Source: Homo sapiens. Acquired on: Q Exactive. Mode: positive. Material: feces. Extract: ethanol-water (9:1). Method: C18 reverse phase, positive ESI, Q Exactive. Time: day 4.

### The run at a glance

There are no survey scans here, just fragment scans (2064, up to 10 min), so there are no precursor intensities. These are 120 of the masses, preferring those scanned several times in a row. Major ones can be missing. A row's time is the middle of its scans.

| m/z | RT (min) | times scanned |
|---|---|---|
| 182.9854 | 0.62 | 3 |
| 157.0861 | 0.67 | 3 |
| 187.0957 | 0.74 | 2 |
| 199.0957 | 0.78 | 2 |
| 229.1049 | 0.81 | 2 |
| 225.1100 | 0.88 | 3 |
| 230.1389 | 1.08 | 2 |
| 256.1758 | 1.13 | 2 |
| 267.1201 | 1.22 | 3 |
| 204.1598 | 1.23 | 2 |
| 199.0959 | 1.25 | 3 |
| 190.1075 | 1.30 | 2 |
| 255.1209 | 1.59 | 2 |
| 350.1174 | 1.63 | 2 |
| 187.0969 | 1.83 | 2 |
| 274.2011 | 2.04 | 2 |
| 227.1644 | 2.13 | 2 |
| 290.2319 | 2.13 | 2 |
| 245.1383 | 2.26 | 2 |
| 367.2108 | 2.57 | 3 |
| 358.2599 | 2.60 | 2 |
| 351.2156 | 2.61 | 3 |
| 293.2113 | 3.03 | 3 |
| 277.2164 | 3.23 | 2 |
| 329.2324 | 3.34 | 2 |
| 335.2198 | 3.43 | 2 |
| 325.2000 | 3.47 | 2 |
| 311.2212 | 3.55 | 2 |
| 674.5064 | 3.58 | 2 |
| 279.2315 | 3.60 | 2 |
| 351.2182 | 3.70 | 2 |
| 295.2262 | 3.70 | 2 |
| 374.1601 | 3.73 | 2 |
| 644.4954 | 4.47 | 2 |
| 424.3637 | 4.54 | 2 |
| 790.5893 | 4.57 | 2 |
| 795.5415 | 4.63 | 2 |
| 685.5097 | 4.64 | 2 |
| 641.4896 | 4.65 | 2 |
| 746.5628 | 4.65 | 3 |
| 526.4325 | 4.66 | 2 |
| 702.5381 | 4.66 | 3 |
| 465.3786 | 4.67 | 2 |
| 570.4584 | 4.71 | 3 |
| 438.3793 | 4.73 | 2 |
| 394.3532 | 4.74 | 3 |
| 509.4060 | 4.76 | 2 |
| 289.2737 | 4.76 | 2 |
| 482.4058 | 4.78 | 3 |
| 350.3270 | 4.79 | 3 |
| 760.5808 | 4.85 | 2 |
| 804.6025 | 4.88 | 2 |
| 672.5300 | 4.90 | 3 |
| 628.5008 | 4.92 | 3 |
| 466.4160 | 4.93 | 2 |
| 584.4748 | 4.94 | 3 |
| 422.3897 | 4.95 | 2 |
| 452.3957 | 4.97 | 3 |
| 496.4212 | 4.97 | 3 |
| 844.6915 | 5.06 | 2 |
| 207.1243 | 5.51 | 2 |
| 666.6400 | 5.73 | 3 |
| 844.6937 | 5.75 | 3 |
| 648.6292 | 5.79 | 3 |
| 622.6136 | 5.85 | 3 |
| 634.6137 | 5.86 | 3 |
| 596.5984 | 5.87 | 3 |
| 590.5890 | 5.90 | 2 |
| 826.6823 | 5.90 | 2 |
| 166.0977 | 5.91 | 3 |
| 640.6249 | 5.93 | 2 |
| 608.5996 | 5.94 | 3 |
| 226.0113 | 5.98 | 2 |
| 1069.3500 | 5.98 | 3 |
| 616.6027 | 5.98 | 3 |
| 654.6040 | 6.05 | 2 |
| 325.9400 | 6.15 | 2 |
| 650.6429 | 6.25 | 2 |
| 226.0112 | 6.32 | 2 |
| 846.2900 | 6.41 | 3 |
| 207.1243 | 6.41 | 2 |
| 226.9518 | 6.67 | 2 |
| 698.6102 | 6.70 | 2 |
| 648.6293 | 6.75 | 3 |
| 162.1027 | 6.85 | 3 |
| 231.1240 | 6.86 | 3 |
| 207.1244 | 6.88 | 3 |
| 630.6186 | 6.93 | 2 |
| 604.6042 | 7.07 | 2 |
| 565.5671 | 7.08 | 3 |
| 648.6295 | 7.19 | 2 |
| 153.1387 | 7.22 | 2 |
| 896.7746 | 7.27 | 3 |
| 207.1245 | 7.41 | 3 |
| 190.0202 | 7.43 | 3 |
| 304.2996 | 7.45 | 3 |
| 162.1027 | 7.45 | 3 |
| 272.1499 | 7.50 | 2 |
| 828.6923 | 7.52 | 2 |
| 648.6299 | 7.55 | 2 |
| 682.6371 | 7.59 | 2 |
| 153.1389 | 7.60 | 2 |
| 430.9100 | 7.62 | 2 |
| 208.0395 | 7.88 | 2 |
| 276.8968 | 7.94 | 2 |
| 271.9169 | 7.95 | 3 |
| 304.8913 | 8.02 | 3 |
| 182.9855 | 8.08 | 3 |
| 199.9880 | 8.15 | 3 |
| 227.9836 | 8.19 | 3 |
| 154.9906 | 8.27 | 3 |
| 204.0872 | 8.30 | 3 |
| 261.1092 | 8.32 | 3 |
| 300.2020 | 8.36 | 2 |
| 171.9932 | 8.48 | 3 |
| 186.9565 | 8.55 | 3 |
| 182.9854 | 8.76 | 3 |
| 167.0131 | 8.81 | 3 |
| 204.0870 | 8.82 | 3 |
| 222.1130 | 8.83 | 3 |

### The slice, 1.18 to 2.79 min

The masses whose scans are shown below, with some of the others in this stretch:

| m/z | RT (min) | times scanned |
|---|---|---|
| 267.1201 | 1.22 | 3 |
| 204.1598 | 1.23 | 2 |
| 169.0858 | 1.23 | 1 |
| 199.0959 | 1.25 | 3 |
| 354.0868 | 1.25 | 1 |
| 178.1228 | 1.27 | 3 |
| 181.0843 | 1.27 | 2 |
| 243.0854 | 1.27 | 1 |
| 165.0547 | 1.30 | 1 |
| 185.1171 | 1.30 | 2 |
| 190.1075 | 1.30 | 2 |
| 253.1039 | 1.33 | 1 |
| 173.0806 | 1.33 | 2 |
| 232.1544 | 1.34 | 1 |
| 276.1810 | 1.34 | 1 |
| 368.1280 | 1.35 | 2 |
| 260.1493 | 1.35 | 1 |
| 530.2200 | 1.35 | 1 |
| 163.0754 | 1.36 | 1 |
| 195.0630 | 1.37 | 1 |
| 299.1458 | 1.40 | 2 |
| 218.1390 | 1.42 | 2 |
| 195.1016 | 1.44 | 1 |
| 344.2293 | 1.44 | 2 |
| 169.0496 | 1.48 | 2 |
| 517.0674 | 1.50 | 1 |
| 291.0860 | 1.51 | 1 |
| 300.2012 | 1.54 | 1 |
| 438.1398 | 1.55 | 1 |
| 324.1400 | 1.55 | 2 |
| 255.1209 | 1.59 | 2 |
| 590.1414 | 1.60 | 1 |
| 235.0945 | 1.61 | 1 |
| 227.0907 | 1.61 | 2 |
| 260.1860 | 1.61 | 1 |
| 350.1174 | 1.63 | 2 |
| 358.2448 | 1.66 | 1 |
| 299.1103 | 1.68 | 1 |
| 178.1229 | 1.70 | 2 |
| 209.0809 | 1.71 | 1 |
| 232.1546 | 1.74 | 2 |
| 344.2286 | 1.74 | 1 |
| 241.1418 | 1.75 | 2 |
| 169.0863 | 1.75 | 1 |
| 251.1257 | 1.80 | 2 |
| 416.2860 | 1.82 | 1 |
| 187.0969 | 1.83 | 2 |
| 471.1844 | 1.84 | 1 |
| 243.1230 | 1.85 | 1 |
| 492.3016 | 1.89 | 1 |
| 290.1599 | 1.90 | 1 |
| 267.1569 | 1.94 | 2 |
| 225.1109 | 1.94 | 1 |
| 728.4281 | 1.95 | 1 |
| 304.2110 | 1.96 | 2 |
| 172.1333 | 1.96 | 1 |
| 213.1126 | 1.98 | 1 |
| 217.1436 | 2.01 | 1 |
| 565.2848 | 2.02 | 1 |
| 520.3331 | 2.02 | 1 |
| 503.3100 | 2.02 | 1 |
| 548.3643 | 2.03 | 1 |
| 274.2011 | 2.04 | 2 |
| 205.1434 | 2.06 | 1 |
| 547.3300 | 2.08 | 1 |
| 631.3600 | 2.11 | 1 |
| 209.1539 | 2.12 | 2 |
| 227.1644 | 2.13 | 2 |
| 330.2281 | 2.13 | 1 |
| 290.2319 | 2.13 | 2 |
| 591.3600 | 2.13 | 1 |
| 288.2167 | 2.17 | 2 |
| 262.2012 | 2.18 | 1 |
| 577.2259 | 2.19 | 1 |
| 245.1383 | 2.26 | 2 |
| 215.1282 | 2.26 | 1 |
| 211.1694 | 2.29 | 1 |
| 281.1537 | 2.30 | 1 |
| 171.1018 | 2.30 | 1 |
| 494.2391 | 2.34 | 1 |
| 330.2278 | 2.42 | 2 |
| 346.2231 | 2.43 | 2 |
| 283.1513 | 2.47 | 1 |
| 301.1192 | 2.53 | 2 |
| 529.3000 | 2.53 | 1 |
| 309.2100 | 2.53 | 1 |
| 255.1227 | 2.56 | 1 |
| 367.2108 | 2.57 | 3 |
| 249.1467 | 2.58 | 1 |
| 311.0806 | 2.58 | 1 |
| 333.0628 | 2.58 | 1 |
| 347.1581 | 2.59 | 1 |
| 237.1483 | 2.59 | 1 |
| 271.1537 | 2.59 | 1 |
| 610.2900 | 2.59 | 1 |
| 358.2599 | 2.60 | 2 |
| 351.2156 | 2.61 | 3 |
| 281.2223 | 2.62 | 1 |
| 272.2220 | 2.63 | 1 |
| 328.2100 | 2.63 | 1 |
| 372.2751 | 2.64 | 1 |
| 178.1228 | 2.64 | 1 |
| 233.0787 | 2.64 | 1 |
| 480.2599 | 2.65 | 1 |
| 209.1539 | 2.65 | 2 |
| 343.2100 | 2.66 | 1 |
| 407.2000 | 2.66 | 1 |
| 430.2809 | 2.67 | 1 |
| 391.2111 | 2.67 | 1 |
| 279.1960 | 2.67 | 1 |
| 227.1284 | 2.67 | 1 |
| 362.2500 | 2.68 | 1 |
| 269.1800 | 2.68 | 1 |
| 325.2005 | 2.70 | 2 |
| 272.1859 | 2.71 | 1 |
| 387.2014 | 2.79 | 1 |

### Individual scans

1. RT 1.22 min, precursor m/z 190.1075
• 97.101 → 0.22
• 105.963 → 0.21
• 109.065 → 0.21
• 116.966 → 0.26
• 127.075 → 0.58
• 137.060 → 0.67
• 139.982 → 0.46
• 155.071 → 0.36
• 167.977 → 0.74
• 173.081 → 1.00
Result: Likely formula C8H12O4 ([M+NH4]+, ion C8H16NO4+).

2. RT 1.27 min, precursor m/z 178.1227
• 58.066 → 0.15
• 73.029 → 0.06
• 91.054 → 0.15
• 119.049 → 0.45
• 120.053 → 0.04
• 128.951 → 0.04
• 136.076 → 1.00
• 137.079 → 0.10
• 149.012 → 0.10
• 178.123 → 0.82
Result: Assigned product ions: 136.076 C8H10NO+, 119.049 C8H7O+. Ion formula C11H16NO+; adduct and structure open.
Candidates, with the chance of each:
- Deterenol, CC(C)NCC(O)c1ccc(O)cc1 as [M+H-H2O]+ (0.16)
- trimethyl(phenacyl)azanium, C[N+](C)(C)CC(=O)c1ccccc1 as [M]+ (0.09)
- none of these (0.75)

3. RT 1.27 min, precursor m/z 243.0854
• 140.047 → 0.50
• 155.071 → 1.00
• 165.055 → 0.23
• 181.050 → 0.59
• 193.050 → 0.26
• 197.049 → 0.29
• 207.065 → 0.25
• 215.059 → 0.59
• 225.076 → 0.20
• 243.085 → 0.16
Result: Peaks explained: 207.065 C11H11O4+, 193.050 C10H9O4+, 181.050 C9H9O4+, 155.071 C8H11O3+. Likely formula C11H14O6 ([M+H]+, ion C11H15O6+). Class: Organooxygen compounds.
Candidates for C11H14O6 [M+H]+, with the chance of each:
- 2,3-dihydroxy-1-(4-hydroxy-3,5-dimethoxyphenyl)propan-1-one, COc1cc(C(=O)C(O)CO)cc(OC)c1O (0.48)
- methyl 2-hydroxy-2-(4-hydroxy-3,5-dimethoxyphenyl)acetate, COC(=O)C(O)c1cc(OC)c(O)c(OC)c1 (0.04)
- none of these (0.48)

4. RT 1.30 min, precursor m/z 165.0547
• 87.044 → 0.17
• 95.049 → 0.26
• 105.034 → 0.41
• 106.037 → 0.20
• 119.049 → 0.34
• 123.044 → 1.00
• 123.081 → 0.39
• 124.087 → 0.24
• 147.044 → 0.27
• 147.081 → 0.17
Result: Ion formula C9H9O3+; adduct and structure open.

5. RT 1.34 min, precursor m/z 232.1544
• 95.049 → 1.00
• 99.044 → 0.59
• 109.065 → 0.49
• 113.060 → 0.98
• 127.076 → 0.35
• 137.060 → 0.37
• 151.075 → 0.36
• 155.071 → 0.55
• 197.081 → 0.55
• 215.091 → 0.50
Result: Likely formula C11H18O4 ([M+NH4]+, ion C11H22NO4+).

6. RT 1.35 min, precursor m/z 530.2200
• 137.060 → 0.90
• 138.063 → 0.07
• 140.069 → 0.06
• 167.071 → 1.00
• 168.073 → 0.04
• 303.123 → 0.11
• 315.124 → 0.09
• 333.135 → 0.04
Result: Likely formula C24H32O12 ([M+NH4]+, ion C24H36NO12+).

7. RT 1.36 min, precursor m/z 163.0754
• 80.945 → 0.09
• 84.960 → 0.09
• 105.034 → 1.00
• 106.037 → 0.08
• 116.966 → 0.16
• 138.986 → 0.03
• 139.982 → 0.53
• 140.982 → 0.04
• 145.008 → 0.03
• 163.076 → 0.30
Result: Ion formula C10H11O2+; adduct and structure open. May be an in-source fragment.

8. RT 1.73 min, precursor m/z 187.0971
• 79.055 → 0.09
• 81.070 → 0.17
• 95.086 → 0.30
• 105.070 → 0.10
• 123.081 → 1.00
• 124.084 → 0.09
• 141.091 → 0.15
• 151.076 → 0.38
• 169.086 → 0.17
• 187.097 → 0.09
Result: Assigned product ions: 169.086 C9H13O3+, 151.076 C9H11O2+, 141.091 C8H13O2+, 123.081 C8H11O+, 95.086 C7H11+, 81.070 C6H9+. Ion formula C9H15O4+; adduct and structure open.

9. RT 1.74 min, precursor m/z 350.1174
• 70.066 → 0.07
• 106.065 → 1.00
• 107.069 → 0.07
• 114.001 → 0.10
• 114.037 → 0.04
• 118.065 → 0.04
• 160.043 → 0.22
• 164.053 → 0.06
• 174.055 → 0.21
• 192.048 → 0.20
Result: Assigned product ions: 174.055 C10H8NO2+, 160.043 C6H10NO2S+, 106.065 C7H8N+. C16H19N3O4S, seen as [M+H]+. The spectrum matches Ampicillin, C1(=O)C(NC(=O)C(N)c2ccccc2)C2SC(C)(C)C(C(=O)O)N12 (MSI level 2). Compound class: Organoheterocyclic compounds / Lactams.

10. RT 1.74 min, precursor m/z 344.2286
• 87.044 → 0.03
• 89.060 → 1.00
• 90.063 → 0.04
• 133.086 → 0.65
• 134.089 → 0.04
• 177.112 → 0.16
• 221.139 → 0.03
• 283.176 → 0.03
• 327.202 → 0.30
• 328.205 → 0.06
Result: heptaethylene glycol, OCCOCCOCCOCCOCCOCCOCCO; C14H30O8, [M+NH4]+. No standard was run. Class: Organooxygen compounds.
Candidates for C14H30O8 [M+NH4]+, with the chance of each:
- heptaethylene glycol, OCCOCCOCCOCCOCCOCCOCCO (0.96)
- none of these (0.04)

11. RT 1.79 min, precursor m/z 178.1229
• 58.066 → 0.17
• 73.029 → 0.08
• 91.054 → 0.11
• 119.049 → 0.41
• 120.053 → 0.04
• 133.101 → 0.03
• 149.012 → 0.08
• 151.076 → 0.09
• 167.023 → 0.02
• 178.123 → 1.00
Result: Ion formula C11H16NO+; adduct and structure open.
Candidates for C11H16NO [M]+, with the chance of each:
- (2-formylphenyl)methyl-trimethylazanium, C[N+](C)(C)Cc1ccccc1C=O (0.16)
- trimethyl(phenacyl)azanium, C[N+](C)(C)CC(=O)c1ccccc1 (0.09)
- (3-formylphenyl)methyl-trimethylazanium, C[N+](C)(C)Cc1cccc(C=O)c1 (0.06)
- none of these (0.69)

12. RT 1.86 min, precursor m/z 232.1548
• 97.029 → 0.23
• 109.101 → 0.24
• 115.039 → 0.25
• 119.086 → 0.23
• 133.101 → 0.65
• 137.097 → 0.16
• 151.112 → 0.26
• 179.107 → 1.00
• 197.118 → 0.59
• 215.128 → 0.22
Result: Ion formula C11H22NO4+; adduct and structure open.

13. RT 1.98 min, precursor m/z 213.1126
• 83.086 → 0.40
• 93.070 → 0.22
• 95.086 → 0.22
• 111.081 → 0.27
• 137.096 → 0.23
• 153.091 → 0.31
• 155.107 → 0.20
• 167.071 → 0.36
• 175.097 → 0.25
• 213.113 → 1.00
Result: Ion formula C11H17O4+; adduct and structure open.

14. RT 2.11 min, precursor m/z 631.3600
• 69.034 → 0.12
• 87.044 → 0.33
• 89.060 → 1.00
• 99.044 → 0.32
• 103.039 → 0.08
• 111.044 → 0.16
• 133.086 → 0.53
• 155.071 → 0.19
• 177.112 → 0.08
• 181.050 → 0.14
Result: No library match. Formula candidates: C32H56O10P+ 0.12. Low-mass fragments fit 103.039 C4H7O3+, 89.060 C4H9O2+, 87.044 C4H7O2+, 69.034 C4H5O+. Possible markers: 89.060 (polyethylene glycol unit).

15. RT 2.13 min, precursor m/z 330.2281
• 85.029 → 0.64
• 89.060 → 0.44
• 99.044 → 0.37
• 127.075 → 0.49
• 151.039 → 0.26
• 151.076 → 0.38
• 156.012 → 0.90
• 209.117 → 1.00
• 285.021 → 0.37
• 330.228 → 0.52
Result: acylcarnitine; CAR 10:1;O; C17H31NO5; [M+H]+.

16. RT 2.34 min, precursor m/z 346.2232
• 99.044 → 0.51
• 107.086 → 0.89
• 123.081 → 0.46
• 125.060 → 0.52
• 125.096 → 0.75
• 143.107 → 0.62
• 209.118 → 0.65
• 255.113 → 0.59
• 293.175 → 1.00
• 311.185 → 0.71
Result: Likely formula C17H28O6 ([M+NH4]+, ion C17H32NO6+).

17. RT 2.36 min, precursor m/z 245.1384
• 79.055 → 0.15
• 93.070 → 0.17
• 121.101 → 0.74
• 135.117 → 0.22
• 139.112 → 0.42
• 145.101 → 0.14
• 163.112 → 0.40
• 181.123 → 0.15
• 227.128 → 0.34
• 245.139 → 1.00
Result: Likely formula C12H20O5 ([M+H]+, ion C12H21O5+).
Candidates for C12H20O5 [M+H]+, with the chance of each:
- Pandangolide 1a, CC1CCCCCC(O)C(=O)C(O)CC(=O)O1 (0.09)
- 6-[5-(carboxymethyl)oxolan-2-yl]hexanoic acid, O=C(O)CCCCCC1CCC(CC(=O)O)O1 (0.05)
- O=C(O)CCCCCCCC1OC(=O)CC1O (0.03)
- none of these (0.83)

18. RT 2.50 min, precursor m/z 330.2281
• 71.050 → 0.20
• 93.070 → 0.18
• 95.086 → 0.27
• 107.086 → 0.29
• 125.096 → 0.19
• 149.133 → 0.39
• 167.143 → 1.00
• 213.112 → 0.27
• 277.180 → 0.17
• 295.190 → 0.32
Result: Peaks explained: 295.190 C17H27O4+, 167.143 C11H19O+, 149.133 C11H17+. Likely formula C17H28O5 ([M+NH4]+, ion C17H32NO5+).

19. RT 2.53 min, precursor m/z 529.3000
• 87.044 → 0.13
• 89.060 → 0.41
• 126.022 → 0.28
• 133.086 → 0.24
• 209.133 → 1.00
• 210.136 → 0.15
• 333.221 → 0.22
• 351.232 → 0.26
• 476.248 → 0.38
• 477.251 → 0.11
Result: Tentative composition C28H41N4O6+. The call may need more than this one scan.

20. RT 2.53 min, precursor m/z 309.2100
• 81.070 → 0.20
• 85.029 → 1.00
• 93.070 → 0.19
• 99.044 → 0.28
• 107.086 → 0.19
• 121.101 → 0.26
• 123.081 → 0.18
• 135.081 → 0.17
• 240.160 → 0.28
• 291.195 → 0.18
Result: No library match. Formula: undetermined. Low-mass fragments fit 121.101 C9H13+, 107.086 C8H11+, 93.070 C7H9+, 85.029 C4H5O2+, 81.070 C6H9+.

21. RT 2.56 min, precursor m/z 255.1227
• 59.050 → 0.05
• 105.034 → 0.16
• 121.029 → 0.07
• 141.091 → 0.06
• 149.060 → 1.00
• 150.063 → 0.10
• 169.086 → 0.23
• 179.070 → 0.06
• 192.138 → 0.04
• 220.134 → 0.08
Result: Peaks explained: 169.086 C9H13O3+, 149.060 C9H9O2+. Tentatively 2-[2-(2-hydroxyethoxy)ethoxy]ethyl benzoate, O=C(OCCOCCOCCO)c1ccccc1 (C13H18O5, [M+H]+). Class: Benzene and substituted derivatives.
Candidates for C13H18O5 [M+H]+, with the chance of each:
- 2-[2-(2-hydroxyethoxy)ethoxy]ethyl benzoate, O=C(OCCOCCOCCO)c1ccccc1 (0.61)
- none of these (0.39)

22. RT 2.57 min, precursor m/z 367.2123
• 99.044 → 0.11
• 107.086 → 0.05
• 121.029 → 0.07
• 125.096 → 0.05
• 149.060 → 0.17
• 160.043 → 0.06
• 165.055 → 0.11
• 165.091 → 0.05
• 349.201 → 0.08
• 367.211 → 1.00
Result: Ion formula C20H31O6+; adduct and structure open.

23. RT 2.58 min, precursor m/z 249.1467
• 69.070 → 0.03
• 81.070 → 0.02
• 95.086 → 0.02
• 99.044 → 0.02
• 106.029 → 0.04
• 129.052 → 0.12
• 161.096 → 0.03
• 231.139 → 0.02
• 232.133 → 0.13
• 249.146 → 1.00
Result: Likely formula C13H22O3 ([M+Na]+, ion C13H22NaO3+). A better scan would help confirm this.

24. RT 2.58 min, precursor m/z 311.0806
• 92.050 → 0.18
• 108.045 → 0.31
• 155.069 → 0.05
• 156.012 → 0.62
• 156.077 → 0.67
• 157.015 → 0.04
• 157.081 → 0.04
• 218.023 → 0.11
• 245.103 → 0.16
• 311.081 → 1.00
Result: C12H14N4O4S, seen as [M+H]+. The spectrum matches Sulfadimethoxine, COc1cc(NS(=O)(=O)c2ccc(N)cc2)nc(OC)n1 (MSI level 2). The isomer Sulfadoxine (COc1ncnc(NS(=O)(=O)c2ccc(N)cc2)c1OC) fits about as well. Compound class: Benzenoids / Benzene and substituted derivatives.

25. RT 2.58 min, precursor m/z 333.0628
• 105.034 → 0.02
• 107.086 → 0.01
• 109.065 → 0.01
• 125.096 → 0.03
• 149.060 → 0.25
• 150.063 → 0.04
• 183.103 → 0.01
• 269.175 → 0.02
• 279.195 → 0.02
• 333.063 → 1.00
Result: Elutes with scan 24, and together they fit one molecule, C12H14N4O4S, as [M+H]+ there and [M+Na]+ here. Likely Sulfadimethoxine, COc1cc(NS(=O)(=O)c2ccc(N)cc2)nc(OC)n1 or a close isomer (C12H14N4O4S, [M+Na]+). Another ion of the same compound would help confirm this.

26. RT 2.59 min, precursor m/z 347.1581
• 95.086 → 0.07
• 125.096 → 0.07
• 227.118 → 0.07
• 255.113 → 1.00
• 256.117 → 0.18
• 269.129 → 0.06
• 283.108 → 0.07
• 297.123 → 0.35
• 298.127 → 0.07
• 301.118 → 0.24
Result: Likely formula C18H22N2O5 ([M+H]+, ion C18H23N2O5+). A better scan would help confirm this.

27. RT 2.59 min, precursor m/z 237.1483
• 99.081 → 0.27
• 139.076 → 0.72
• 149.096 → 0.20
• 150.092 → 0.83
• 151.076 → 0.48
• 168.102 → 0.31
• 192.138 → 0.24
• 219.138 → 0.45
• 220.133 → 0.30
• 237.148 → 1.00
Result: Assigned product ions: 151.076 C9H11O2+, 139.076 C8H11O2+. Likely formula C14H20O3 ([M+H]+, ion C14H21O3+).

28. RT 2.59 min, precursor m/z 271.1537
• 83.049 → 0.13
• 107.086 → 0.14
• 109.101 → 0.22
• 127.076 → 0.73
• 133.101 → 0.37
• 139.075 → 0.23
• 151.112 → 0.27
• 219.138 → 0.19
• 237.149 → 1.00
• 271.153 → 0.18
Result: Tentative composition C14H23O5+. A better scan would help confirm this.

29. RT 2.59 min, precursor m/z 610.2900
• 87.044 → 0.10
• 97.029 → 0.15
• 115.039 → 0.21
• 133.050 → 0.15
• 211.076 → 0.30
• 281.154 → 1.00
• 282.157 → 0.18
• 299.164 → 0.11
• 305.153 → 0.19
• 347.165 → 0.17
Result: Peaks explained: 281.154 C19H21O2+, 211.076 C14H11O2+. Tentatively Aceroside III, OCC1(O)COC(OCC2OC(OC3CCCCc4ccc(O)c(c4)Oc4ccc(cc4)CC3)C(O)C(O)C2O)C1O or a related isomer (C30H40O12, [M+NH4]+).
Candidates for C30H40O12 [M+NH4]+, with the chance of each:
- Aceroside III, OCC1(O)COC(OCC2OC(OC3CCCCc4ccc(O)c(c4)Oc4ccc(cc4)CC3)C(O)C(O)C2O)C1O (0.34)
- OCC1(O)COC(OCC2OC(OC3CCCCc4ccc(O)c(c4)Oc4cccc(c4)CC3)C(O)C(O)C2O)C1O (0.13)
- none of these (0.53)

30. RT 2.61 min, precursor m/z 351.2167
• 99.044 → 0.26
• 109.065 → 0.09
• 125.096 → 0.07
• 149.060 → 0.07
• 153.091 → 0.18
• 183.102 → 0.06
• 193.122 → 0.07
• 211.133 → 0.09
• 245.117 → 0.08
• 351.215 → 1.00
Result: Assigned product ions: 211.133 C12H19O3+, 153.091 C9H13O2+, 149.060 C9H9O2+, 125.096 C8H13O+, 109.065 C7H9O+, 99.044 C5H7O2+. Ion formula C20H31O5+; adduct and structure open.

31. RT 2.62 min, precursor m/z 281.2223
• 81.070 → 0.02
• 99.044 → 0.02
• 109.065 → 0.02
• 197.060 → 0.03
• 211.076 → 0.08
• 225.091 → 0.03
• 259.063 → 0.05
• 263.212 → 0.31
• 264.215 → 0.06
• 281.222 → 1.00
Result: Likely formula C16H28N2O2 ([M+H]+, ion C16H29N2O2+).

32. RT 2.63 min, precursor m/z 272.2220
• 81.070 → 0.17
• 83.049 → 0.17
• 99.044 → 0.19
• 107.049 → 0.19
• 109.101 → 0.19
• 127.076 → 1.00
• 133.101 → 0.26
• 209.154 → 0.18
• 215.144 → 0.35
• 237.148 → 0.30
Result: Fragments: 133.101 C10H13+, 127.076 C7H11O2+, 107.049 C7H7O+, 99.044 C5H7O2+. Likely formula C15H26O3 ([M+NH4]+, ion C15H30NO3+).

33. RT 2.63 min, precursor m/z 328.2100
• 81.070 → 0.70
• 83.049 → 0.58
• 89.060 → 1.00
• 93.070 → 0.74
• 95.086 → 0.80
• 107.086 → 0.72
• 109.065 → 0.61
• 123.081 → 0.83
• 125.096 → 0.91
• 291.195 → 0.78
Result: Tentative composition C17H30NO5+. A better scan would help confirm this.

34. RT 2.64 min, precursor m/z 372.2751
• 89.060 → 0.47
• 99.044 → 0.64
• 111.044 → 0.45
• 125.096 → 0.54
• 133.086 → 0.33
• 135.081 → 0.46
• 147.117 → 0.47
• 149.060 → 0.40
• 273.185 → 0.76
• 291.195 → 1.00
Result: Likely formula C20H34O5 ([M+NH4]+, ion C20H38NO5+). A better scan would help confirm this.

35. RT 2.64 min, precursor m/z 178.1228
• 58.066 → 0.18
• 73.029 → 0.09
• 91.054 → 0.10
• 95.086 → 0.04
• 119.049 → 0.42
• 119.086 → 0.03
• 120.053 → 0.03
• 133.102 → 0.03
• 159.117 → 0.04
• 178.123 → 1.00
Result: Assigned product ions: 119.049 C8H7O+, 95.086 C7H11+, 91.054 C7H7+, 58.066 C3H8N+. Ion formula C11H16NO+; adduct and structure open.
Candidates for C11H16NO [M]+, with the chance of each:
- (2-formylphenyl)methyl-trimethylazanium, C[N+](C)(C)Cc1ccccc1C=O (0.16)
- trimethyl(phenacyl)azanium, C[N+](C)(C)CC(=O)c1ccccc1 (0.09)
- (3-formylphenyl)methyl-trimethylazanium, C[N+](C)(C)Cc1cccc(C=O)c1 (0.06)
- none of these (0.69)

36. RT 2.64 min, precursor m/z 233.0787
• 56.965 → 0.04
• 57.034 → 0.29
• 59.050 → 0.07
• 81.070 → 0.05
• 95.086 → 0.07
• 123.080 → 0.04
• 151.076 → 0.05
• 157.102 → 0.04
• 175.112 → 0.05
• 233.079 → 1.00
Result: Fragment formulas: 95.086 C7H11+, 59.050 C3H7O+, 57.034 C3H5O+. Likely formula C11H14O4 ([M+Na]+, ion C11H14NaO4+).
Candidates for C11H14O4 [M+Na]+, with the chance of each:
- COc1ccc(CCC(=O)O)cc1OC (0.08)
- CC12C(=O)OC(=O)C1(C)C1CCCC2O1 (0.03)
- none of these (0.89)

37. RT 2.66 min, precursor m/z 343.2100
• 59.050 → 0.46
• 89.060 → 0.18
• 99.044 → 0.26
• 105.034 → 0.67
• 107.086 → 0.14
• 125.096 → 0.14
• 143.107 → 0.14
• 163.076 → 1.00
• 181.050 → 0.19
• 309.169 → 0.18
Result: Tentative composition C18H31O6+.

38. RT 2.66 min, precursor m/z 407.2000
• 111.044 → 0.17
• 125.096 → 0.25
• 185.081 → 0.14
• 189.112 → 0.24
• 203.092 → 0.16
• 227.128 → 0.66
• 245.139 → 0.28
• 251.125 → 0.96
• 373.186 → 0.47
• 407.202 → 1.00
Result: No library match. Formula: undetermined.

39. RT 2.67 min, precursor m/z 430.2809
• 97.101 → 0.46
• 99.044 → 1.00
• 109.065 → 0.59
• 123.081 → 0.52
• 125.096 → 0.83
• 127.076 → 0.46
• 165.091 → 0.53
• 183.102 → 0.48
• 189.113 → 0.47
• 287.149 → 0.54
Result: Likely formula C22H36O7 ([M+NH4]+, ion C22H40NO7+).

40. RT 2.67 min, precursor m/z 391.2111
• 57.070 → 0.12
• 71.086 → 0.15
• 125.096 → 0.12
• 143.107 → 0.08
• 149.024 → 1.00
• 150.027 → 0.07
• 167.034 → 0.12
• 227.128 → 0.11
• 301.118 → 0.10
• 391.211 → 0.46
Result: Tentative composition C20H32NaO6+.

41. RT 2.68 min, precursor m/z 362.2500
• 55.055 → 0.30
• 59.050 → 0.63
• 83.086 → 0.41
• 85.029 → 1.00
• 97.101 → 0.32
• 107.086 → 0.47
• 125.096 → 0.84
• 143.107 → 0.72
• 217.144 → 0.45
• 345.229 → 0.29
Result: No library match. Formula: undetermined. Low-mass fragments fit 107.086 C8H11+, 97.101 C7H13+, 85.029 C4H5O2+, 83.086 C6H11+, 59.050 C3H7O+.

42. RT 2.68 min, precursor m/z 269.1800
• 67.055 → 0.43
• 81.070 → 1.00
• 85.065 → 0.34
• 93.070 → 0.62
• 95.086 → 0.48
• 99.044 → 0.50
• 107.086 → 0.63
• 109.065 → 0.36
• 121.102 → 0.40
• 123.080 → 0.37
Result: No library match. Formula: undetermined. Low-mass fragments fit 107.086 C8H11+, 95.086 C7H11+, 93.070 C7H9+, 81.070 C6H9+, 67.055 C5H7+.

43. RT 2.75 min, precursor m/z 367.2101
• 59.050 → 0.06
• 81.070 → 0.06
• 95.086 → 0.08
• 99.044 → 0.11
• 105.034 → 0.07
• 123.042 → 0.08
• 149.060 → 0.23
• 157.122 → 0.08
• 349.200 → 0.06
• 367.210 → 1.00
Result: Assigned product ions: 157.122 C9H17O2+, 149.060 C9H9O2+, 99.044 C5H7O2+, 95.086 C7H11+. Likely formula C20H30O6 ([M+H]+, ion C20H31O6+).

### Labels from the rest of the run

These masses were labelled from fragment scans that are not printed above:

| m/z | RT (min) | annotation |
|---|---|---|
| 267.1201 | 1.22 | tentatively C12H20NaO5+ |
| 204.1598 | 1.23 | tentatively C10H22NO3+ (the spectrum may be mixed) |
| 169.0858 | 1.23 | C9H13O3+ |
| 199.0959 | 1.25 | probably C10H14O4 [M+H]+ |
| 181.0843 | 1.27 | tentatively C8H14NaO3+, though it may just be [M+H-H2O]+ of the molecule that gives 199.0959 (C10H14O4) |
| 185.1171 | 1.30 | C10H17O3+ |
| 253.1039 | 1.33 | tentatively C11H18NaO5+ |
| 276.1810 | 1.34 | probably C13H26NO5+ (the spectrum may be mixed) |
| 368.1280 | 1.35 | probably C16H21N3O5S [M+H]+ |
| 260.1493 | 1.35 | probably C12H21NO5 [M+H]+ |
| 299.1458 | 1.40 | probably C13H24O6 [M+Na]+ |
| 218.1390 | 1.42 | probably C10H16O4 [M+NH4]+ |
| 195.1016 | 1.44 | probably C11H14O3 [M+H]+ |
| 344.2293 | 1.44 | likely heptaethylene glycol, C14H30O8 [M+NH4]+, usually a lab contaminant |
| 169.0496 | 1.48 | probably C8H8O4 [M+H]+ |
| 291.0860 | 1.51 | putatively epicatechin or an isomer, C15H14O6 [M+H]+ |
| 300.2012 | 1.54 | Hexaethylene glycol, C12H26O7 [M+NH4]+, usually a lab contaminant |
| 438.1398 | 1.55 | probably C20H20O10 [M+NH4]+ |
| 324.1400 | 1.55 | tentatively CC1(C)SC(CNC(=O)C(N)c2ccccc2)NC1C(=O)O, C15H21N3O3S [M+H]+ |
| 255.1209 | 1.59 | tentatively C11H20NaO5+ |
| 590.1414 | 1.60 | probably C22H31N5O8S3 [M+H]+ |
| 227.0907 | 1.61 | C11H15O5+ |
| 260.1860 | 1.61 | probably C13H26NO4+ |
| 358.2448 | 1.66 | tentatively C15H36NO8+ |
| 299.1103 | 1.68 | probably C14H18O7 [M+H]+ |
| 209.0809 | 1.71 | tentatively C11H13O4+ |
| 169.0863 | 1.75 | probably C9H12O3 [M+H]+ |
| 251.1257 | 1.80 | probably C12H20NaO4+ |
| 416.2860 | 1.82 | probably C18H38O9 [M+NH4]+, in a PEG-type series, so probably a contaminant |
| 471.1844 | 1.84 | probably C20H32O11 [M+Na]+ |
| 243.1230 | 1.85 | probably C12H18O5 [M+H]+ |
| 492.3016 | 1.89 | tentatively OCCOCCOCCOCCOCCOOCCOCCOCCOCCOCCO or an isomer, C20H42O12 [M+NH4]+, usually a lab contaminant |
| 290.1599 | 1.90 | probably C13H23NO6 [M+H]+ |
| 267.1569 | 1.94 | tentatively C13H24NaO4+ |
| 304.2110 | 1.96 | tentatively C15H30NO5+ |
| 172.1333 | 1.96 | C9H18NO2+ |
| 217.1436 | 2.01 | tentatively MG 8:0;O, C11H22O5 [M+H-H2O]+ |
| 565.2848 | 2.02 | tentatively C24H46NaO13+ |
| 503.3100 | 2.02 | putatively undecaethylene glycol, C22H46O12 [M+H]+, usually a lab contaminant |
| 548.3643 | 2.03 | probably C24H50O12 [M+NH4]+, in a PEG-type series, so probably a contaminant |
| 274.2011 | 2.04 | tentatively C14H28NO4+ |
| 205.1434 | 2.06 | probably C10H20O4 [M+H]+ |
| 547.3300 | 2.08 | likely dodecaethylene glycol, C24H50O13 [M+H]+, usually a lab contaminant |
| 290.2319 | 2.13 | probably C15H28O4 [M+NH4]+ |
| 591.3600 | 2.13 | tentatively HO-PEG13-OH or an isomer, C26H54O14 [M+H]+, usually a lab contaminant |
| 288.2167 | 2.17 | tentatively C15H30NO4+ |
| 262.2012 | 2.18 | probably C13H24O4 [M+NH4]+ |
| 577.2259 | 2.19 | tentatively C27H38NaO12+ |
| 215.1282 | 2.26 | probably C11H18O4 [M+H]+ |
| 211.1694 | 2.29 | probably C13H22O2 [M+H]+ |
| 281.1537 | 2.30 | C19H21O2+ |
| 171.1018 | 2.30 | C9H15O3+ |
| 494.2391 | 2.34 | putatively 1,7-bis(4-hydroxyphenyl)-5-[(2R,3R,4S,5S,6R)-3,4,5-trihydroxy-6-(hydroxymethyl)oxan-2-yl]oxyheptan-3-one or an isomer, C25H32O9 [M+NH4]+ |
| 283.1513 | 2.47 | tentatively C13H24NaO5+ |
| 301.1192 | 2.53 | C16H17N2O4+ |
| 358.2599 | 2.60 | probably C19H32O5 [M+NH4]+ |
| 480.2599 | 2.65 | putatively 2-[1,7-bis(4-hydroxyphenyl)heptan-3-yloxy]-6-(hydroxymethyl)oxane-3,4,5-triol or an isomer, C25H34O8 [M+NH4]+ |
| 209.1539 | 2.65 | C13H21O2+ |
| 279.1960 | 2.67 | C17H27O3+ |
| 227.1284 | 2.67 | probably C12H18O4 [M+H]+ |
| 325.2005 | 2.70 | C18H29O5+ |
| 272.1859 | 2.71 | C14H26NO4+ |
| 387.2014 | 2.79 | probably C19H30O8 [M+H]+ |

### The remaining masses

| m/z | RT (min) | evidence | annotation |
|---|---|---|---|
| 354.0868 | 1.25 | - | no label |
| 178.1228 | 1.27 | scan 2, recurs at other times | C11H16NO+ (perhaps background, or a peak's tail) |
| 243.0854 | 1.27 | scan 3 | probably C11H14O6 [M+H]+ |
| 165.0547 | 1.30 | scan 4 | C9H9O3+ |
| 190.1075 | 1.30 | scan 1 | probably C8H12O4 [M+NH4]+ |
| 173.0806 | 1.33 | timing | probably [M+H]+ of the molecule that gives 190.1075 (C8H12O4) |
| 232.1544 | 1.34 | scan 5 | probably C11H18O4 [M+NH4]+ |
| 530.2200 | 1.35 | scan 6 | probably C24H32O12 [M+NH4]+ |
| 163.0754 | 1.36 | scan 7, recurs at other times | C10H11O2+ (perhaps background, or a peak's tail) |
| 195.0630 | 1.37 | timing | probably [M+Na]+ of the molecule that gives 190.1075 (C8H12O4) |
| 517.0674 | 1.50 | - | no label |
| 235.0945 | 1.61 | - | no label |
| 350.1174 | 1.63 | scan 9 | putatively Ampicillin, C16H19N3O4S [M+H]+ |
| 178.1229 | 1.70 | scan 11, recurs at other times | C11H16NO+ (perhaps background, or a peak's tail) |
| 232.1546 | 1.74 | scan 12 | C11H22NO4+ |
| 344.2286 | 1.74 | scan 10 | heptaethylene glycol, C14H30O8 [M+NH4]+, usually a lab contaminant |
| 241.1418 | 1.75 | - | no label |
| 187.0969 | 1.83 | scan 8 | C9H15O4+ |
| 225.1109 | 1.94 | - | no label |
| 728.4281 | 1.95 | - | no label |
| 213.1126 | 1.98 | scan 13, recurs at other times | C11H17O4+ (perhaps background, or a peak's tail) |
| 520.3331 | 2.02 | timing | probably [M+NH4]+ of the molecule that gives 503.3100 (putatively undecaethylene glycol), usually a lab contaminant |
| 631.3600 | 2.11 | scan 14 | no label |
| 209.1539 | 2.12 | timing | probably [M+H-2H2O]+ of the molecule that gives 262.2012 (C13H24O4) |
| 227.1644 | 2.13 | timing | probably [M+H-H2O]+ of the molecule that gives 262.2012 (C13H24O4) |
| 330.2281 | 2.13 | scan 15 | CAR 10:1;O, C17H31NO5 [M+H]+ |
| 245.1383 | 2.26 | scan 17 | probably C12H20O5 [M+H]+ |
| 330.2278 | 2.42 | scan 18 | probably C17H28O5 [M+NH4]+ |
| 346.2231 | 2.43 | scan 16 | probably C17H28O6 [M+NH4]+ |
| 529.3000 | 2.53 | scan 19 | tentatively C28H41N4O6+ |
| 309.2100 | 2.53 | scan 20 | no label |
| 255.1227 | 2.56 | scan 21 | tentatively 2-[2-(2-hydroxyethoxy)ethoxy]ethyl benzoate, C13H18O5 [M+H]+, usually a lab contaminant |
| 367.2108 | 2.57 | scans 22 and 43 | probably C20H30O6 [M+H]+ |
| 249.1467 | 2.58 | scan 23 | probably C13H22O3 [M+Na]+ |
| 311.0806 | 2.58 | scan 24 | putatively Sulfadimethoxine or an isomer, C12H14N4O4S [M+H]+, often an added standard |
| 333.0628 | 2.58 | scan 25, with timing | probably [M+Na]+ of the molecule that gives 311.0806 (putatively Sulfadimethoxine or an isomer), often an added standard |
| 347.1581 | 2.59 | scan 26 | probably C18H22N2O5 [M+H]+ |
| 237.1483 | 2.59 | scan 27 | probably C14H20O3 [M+H]+ |
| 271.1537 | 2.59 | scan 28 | tentatively C14H23O5+ |
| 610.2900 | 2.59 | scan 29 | tentatively Aceroside III or an isomer, C30H40O12 [M+NH4]+ |
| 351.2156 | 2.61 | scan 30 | C20H31O5+ |
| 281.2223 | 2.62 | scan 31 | probably C16H28N2O2 [M+H]+ |
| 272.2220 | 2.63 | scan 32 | probably C15H26O3 [M+NH4]+ |
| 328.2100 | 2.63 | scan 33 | tentatively C17H30NO5+ |
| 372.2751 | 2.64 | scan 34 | probably C20H34O5 [M+NH4]+ |
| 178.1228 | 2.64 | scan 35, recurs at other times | C11H16NO+ (perhaps background, or a peak's tail) |
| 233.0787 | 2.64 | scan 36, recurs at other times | probably C11H14O4 [M+Na]+ (perhaps background, or a peak's tail) |
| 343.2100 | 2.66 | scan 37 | tentatively C18H31O6+ |
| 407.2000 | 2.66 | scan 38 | no label |
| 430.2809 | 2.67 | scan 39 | probably C22H36O7 [M+NH4]+ |
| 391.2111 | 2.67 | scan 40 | tentatively C20H32NaO6+ |
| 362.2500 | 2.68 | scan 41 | no label |
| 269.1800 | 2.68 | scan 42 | no label |

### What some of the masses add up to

- At 1.30 min, 3 masses probably come from one molecule, C8H12O4: 190.1075 [M+NH4]+, 173.0806 [M+H]+ and 195.0630 [M+Na]+.
- At 2.02 min, 2 masses probably come from one molecule, putatively undecaethylene glycol (C22H46O12), usually a lab contaminant: 503.3100 [M+H]+ and 520.3331 [M+NH4]+.
- At 2.18 min, 3 masses probably come from one molecule, C13H24O4: 262.2012 [M+NH4]+, 227.1644 [M+H-H2O]+ and 209.1539 [M+H-2H2O]+.
- At 2.58 min, 2 masses probably come from one molecule, putatively Sulfadimethoxine or an isomer (C12H14N4O4S), often an added standard: 311.0806 [M+H]+ and 333.0628 [M+Na]+.